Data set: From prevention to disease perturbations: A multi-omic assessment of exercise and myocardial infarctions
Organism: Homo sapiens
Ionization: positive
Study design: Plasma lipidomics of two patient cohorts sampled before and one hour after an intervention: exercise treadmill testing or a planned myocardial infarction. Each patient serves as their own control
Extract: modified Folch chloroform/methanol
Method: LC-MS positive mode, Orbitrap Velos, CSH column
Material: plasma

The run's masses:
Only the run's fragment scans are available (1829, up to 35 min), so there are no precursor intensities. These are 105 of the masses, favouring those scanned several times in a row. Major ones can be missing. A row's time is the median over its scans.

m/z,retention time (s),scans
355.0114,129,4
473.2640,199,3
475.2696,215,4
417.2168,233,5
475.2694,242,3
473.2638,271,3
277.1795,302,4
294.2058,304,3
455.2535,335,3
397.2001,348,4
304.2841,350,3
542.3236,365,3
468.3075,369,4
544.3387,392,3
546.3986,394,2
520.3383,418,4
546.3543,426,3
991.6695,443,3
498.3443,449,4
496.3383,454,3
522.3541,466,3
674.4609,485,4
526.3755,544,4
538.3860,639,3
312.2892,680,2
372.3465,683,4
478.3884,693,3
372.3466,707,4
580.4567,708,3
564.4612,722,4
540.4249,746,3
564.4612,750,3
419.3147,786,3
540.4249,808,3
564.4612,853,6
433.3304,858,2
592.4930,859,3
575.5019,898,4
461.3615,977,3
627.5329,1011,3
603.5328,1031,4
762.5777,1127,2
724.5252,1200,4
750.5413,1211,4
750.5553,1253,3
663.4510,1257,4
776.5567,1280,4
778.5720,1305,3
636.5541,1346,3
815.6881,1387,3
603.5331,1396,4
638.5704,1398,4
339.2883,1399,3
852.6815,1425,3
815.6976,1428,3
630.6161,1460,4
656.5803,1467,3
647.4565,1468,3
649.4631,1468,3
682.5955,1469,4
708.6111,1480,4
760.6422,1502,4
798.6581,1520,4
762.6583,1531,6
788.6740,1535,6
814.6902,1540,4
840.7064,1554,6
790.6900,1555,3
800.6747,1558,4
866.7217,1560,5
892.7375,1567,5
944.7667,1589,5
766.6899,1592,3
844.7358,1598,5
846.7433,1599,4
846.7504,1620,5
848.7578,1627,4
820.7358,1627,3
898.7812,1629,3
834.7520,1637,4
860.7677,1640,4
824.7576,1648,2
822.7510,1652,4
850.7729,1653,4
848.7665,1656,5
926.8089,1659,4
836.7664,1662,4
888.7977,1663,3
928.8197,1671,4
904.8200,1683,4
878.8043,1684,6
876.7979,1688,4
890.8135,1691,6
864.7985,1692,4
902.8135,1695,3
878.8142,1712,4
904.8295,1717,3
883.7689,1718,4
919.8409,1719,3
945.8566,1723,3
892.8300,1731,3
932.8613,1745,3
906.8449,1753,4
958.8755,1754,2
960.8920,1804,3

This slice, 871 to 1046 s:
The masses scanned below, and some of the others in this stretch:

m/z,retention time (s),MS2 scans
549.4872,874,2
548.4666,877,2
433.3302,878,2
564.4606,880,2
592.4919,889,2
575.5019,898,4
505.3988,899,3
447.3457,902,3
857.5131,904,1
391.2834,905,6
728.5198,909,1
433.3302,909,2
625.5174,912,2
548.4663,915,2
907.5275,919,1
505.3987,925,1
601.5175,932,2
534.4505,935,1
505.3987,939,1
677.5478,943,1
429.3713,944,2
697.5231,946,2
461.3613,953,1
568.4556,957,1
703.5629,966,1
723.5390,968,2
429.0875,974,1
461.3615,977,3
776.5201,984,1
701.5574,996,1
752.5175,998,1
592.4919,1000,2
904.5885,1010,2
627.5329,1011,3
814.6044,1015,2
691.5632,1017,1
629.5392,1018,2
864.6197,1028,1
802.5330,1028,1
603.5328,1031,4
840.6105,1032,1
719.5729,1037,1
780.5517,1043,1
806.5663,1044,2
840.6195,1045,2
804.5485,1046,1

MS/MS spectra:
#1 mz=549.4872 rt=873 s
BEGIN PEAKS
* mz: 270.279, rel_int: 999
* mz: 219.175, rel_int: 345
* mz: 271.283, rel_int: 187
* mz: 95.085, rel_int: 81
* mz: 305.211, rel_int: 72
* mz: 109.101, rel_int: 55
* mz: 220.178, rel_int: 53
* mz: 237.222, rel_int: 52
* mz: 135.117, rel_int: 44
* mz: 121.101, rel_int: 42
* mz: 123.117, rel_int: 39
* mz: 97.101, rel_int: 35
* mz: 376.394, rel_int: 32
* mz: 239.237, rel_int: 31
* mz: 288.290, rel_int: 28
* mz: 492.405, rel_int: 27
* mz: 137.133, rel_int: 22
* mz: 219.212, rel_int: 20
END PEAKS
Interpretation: Ion formula C35H65O4+; adduct and structure open. A better scan would help confirm this.

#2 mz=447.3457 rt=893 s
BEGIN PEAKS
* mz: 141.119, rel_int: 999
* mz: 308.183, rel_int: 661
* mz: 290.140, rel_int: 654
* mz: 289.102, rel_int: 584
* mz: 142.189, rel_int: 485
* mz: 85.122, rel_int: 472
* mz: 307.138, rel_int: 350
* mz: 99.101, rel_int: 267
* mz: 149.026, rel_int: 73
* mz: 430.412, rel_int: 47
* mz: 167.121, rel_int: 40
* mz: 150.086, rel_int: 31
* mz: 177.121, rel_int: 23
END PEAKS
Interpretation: Ion formula C28H47O4+; adduct and structure open. A better scan would help confirm this. Some main peaks are unassigned, so the spectrum may be mixed.

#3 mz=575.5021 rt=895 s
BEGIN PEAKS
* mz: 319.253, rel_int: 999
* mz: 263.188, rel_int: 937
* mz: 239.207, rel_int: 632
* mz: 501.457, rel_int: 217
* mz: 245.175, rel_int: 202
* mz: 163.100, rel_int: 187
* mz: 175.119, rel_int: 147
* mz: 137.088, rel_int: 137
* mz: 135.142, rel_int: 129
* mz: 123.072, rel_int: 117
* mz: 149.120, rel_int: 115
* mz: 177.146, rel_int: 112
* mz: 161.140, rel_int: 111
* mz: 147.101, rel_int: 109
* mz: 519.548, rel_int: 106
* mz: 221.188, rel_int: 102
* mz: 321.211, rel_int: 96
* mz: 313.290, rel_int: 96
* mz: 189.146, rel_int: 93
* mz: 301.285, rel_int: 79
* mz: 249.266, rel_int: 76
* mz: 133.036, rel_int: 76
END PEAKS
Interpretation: Tentative composition C37H67O4+. A better scan would help confirm this. Some main peaks are unassigned, so the spectrum may be mixed.

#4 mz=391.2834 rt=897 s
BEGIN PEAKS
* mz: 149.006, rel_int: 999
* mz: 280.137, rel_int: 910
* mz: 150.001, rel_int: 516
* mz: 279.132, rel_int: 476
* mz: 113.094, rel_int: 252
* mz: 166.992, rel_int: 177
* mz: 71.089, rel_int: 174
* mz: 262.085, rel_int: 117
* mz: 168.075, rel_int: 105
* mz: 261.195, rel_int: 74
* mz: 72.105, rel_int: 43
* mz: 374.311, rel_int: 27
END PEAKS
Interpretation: Ion formula C24H39O4+; adduct and structure open. A better scan would help confirm this. Some main peaks are unassigned, so the spectrum may be mixed.

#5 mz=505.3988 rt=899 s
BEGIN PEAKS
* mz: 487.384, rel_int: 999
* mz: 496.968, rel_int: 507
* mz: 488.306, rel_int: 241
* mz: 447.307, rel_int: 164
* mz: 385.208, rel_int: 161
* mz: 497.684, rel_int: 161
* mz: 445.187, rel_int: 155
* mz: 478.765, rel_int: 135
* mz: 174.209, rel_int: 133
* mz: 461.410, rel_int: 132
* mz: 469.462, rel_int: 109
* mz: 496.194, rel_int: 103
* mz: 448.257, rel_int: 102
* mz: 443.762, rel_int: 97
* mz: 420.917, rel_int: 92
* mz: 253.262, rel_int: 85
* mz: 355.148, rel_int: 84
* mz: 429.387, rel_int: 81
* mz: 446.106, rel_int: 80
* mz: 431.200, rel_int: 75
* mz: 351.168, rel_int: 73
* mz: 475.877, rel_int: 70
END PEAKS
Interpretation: Tentative composition C30H53N2O4+. A better scan would help confirm this.

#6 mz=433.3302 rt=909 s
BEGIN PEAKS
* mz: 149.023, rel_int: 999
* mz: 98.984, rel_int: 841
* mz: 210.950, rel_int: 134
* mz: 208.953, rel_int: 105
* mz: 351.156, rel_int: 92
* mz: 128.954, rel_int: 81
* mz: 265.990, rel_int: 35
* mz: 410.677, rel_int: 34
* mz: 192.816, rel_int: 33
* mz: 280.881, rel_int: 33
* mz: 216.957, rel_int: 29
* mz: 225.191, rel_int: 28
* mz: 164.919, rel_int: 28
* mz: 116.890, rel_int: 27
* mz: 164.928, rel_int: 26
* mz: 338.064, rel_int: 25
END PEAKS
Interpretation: Tentative composition C27H45O4+.

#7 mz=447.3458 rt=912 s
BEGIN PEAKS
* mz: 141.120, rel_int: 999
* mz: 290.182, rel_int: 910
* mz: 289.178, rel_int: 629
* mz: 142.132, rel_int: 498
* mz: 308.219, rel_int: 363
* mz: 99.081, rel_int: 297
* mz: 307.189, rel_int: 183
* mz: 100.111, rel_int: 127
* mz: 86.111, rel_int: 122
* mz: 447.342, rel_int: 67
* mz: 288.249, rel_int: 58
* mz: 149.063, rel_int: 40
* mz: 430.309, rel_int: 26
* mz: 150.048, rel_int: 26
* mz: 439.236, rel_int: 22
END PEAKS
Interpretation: Tentative composition C28H47O4+. A better scan would help confirm this. Some main peaks are unassigned, so the spectrum may be mixed.

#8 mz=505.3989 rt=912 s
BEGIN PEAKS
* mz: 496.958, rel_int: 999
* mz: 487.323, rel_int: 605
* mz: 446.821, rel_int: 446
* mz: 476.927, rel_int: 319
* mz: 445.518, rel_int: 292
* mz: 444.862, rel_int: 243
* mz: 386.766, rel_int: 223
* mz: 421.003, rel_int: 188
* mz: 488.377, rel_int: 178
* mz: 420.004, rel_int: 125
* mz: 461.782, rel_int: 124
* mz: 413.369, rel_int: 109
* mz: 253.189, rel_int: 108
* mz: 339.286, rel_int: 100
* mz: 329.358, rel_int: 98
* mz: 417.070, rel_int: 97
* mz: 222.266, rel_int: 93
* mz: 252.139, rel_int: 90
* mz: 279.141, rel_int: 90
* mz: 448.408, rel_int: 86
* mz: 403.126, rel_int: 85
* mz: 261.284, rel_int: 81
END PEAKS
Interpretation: Likely siloxane background ion. A better scan would help confirm this. (p = 0.93)

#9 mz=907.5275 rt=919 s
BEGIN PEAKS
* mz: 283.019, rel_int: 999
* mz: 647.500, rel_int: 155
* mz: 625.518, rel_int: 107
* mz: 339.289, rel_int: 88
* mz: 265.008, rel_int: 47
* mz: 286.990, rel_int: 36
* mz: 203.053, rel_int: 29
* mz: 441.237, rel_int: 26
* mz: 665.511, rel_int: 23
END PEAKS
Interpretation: C47H81NaO13P+; most likely C47H81O13P as [M+Na]+. No structure assigned. (p = 0.98). Likely class: Glycerophospholipids.
Assigned peaks: 339.289 C21H39O3+; 283.019 C6H13NaO9P+; 265.008 C6H11NaO8P+

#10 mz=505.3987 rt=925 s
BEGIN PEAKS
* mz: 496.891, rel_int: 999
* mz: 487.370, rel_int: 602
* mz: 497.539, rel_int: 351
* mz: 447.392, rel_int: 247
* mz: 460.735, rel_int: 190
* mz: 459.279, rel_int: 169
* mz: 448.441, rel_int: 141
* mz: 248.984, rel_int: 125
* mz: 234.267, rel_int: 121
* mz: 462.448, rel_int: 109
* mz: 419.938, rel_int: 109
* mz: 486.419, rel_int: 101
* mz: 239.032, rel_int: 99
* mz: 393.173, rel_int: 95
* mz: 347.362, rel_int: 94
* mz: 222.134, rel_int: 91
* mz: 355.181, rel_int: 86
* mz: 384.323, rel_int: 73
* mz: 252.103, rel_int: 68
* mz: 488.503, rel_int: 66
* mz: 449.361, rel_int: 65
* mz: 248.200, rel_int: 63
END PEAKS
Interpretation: Likely siloxane background ion. A better scan would help confirm this. (p = 0.93)

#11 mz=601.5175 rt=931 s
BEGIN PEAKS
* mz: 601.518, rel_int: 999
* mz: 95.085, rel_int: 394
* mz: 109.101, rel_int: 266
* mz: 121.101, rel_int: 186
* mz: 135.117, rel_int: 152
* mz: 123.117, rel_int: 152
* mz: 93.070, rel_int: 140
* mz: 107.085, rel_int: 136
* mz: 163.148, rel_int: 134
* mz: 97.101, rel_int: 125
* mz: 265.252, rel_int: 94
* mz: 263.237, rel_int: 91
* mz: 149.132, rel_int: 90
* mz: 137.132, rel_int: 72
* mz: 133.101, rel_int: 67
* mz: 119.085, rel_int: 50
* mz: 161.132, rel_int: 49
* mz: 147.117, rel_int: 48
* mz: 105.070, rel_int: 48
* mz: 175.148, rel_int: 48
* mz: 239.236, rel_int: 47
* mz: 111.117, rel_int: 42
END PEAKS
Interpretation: C39H69O4+; most likely C39H70O5 as [M+H-H2O]+. No structure assigned. (p = 0.83).
Assigned peaks: 601.518 precursor; 265.252 C18H33O+; 263.237 C18H31O+; 239.236 C16H31O+; 175.148 C13H19+; 163.148 C12H19+; 161.132 C12H17+; 149.132 C11H17+; 147.117 C11H15+; 137.132 C10H17+; 135.117 C10H15+; 133.101 C10H13+; 123.117 C9H15+; 121.101 C9H13+; 119.085 C9H11+; 111.117 C8H15+; 109.101 C8H13+; 107.085 C8H11+; 105.070 C8H9+; 97.101 C7H13+; 95.085 C7H11+; 93.070 C7H9+

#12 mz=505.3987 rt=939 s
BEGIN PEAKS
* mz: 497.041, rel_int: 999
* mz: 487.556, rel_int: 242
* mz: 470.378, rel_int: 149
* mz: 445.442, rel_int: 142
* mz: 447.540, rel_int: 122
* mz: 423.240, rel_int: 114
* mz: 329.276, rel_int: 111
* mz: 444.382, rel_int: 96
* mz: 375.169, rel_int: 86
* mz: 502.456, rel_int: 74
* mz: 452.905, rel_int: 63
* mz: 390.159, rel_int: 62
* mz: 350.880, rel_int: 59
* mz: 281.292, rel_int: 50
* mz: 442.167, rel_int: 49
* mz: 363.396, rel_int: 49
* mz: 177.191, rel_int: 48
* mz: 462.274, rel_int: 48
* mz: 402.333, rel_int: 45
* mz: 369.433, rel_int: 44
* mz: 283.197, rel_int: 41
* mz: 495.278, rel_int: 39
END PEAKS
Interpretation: Likely siloxane background ion. A better scan would help confirm this. (p = 0.93)

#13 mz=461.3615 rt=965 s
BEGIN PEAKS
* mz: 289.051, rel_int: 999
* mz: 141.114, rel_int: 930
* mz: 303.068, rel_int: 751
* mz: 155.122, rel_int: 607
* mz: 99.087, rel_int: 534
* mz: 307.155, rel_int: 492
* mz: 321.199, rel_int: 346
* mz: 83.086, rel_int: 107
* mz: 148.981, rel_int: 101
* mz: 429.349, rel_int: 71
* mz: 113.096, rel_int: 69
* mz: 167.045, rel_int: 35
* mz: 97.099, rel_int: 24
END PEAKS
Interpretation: Ion formula C29H49O4+; adduct and structure open. A better scan would help confirm this. Some main peaks are unassigned, so the spectrum may be mixed.

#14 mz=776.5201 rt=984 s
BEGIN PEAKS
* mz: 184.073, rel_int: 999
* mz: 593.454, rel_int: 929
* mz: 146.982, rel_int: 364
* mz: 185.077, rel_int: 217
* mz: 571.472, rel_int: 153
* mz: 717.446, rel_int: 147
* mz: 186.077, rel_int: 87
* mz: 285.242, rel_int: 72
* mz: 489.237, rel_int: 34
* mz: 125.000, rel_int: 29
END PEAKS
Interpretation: Ion formula C42H76NNaO8P+; adduct and structure open. (p = 0.93). Likely class: Glycerophospholipids.
Assigned peaks: 717.446 C39H67NaO8P+ loss of C3H9N; 571.472 C37H63O4+; 285.242 C17H33O3+; 146.982 C2H5NaO4P+

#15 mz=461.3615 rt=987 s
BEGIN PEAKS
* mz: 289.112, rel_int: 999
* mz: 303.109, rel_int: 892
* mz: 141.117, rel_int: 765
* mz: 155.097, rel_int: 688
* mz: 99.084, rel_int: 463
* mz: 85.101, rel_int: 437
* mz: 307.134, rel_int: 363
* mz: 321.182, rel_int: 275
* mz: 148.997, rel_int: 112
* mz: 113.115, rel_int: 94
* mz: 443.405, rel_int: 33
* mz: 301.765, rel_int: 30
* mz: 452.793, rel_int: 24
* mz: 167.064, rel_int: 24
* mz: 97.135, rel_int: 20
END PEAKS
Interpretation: Ion formula C29H49O4+; adduct and structure open. A better scan would help confirm this. Some main peaks are unassigned, so the spectrum may be mixed.

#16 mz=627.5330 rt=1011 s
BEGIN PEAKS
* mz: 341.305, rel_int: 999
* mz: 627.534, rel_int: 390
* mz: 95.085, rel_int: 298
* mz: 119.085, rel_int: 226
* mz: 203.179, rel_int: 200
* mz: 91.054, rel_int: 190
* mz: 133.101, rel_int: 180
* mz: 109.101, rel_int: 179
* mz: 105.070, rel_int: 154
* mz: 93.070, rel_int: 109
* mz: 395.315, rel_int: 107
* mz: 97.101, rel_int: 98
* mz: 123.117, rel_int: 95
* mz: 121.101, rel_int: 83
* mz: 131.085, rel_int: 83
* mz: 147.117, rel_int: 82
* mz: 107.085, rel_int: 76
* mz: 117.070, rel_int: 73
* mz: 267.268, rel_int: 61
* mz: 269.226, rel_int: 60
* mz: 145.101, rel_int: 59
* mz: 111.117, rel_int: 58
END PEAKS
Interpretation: Tentative composition C41H71O4+.
Assigned peaks: 627.534 precursor; 395.315 C24H43O4+; 341.305 C21H41O3+; 269.226 C20H29+; 267.268 C18H35O+; 203.179 C15H23+; 147.117 C11H15+; 145.101 C11H13+; 133.101 C10H13+; 131.085 C10H11+; 123.117 C9H15+; 121.101 C9H13+; 119.085 C9H11+; 117.070 C9H9+; 111.117 C8H15+; 109.101 C8H13+; 107.085 C8H11+; 105.070 C8H9+; 97.101 C7H13+; 95.085 C7H11+; 93.070 C7H9+; 91.054 C7H7+

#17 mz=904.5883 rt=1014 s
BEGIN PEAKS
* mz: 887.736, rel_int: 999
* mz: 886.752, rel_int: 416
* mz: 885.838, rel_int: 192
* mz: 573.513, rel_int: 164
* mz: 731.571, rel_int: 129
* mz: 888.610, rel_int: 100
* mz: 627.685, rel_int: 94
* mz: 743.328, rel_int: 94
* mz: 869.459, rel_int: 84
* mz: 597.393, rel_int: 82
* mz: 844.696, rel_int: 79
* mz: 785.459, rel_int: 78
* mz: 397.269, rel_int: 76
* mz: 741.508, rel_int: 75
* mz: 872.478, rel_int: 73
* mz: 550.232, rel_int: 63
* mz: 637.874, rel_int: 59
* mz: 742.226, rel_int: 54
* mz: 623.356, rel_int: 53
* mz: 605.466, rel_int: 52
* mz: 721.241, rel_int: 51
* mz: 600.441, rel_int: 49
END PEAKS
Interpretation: Tentative composition C47H87NO13P+. Some main peaks are unassigned, so the spectrum may be mixed.

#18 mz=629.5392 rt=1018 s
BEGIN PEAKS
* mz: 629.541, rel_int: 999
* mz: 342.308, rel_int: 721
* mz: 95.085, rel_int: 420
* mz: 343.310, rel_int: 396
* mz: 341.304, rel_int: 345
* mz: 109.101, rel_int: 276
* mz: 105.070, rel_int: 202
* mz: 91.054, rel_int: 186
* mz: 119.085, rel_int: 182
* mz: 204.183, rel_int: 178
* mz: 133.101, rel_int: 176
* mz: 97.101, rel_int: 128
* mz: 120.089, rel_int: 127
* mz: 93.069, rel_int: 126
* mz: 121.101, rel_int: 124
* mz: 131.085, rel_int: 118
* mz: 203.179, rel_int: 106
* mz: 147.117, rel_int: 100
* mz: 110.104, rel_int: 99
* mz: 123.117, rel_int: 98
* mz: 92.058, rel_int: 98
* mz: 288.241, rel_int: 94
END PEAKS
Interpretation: Tentative composition C41H71O4+. (p = 0.84) Likely class: Glycerolipids. What was isolated is the M+2 isotope of that ion.

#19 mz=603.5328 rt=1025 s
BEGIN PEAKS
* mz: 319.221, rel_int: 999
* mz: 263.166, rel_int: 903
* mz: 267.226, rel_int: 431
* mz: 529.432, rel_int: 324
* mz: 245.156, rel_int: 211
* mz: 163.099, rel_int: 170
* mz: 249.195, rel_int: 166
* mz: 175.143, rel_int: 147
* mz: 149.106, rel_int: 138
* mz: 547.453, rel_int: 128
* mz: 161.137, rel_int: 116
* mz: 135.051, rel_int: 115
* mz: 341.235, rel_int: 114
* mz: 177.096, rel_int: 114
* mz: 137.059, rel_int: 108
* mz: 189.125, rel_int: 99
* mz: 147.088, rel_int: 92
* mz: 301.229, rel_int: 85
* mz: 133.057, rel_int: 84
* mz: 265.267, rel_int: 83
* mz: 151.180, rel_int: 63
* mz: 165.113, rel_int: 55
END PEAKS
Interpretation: Tentative composition C39H71O4+.

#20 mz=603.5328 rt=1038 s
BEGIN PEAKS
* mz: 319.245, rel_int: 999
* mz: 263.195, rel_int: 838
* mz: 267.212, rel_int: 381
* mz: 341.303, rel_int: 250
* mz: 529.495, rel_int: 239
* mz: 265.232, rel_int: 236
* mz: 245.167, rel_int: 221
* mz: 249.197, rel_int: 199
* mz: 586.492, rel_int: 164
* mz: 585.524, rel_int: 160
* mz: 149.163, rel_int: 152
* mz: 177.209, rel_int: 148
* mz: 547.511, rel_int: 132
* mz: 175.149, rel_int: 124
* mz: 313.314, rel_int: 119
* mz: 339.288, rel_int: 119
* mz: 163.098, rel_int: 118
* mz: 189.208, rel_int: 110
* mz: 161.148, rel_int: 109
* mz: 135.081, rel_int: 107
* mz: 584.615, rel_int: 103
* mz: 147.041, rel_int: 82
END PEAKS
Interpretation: Ion formula C39H71O4+; adduct and structure open. A better scan would help confirm this.

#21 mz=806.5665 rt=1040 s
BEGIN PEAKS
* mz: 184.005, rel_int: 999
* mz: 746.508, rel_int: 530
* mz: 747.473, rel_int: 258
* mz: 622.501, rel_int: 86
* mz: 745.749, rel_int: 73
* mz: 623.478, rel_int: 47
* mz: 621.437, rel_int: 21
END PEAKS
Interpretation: Tentative composition C46H81NO8P+. Some main peaks are unassigned, so the spectrum may be mixed.

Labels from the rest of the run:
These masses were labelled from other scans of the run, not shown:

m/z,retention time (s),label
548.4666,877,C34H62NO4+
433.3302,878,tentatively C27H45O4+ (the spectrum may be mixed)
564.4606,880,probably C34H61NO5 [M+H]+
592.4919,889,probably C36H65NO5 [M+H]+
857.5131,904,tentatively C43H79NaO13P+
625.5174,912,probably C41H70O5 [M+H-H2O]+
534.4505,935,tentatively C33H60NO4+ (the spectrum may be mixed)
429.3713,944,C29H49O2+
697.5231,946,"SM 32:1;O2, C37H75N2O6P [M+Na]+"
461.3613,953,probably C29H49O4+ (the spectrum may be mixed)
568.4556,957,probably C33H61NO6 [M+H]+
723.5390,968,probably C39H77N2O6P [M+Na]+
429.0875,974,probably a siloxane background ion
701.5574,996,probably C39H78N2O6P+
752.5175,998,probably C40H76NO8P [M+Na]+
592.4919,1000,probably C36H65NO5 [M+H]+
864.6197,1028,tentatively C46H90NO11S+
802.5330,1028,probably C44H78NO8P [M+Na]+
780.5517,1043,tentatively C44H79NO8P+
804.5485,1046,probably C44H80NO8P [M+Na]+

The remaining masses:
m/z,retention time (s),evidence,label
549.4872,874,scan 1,probably C35H65O4+
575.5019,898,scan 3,tentatively C37H67O4+ (the spectrum may be mixed)
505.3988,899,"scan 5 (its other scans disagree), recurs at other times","tentatively C30H53N2O4+ (perhaps background, or a peak's tail)"
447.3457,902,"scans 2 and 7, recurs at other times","probably C28H47O4+ (the spectrum may be mixed) (perhaps background, or a peak's tail)"
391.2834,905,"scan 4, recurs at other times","probably C24H39O4+ (the spectrum may be mixed) (perhaps background, or a peak's tail)"
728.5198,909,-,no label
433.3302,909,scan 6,tentatively C27H45O4+
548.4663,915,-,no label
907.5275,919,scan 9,probably C47H81O13P [M+Na]+
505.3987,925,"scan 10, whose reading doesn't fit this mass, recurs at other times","no label (perhaps background, or a peak's tail)"
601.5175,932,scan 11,probably C39H70O5 [M+H-H2O]+
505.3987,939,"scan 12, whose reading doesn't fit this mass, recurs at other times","no label (perhaps background, or a peak's tail)"
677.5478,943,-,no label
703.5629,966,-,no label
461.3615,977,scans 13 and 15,probably C29H49O4+ (the spectrum may be mixed)
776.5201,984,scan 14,C42H76NNaO8P+
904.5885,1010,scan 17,tentatively C47H87NO13P+ (the spectrum may be mixed)
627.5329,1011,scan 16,tentatively C41H71O4+
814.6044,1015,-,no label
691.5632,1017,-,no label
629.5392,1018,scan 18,perhaps an isotope peak of C41H71O4+
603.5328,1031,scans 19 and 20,tentatively C39H71O4+
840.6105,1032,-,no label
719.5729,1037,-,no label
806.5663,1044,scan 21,tentatively C46H81NO8P+ (the spectrum may be mixed)
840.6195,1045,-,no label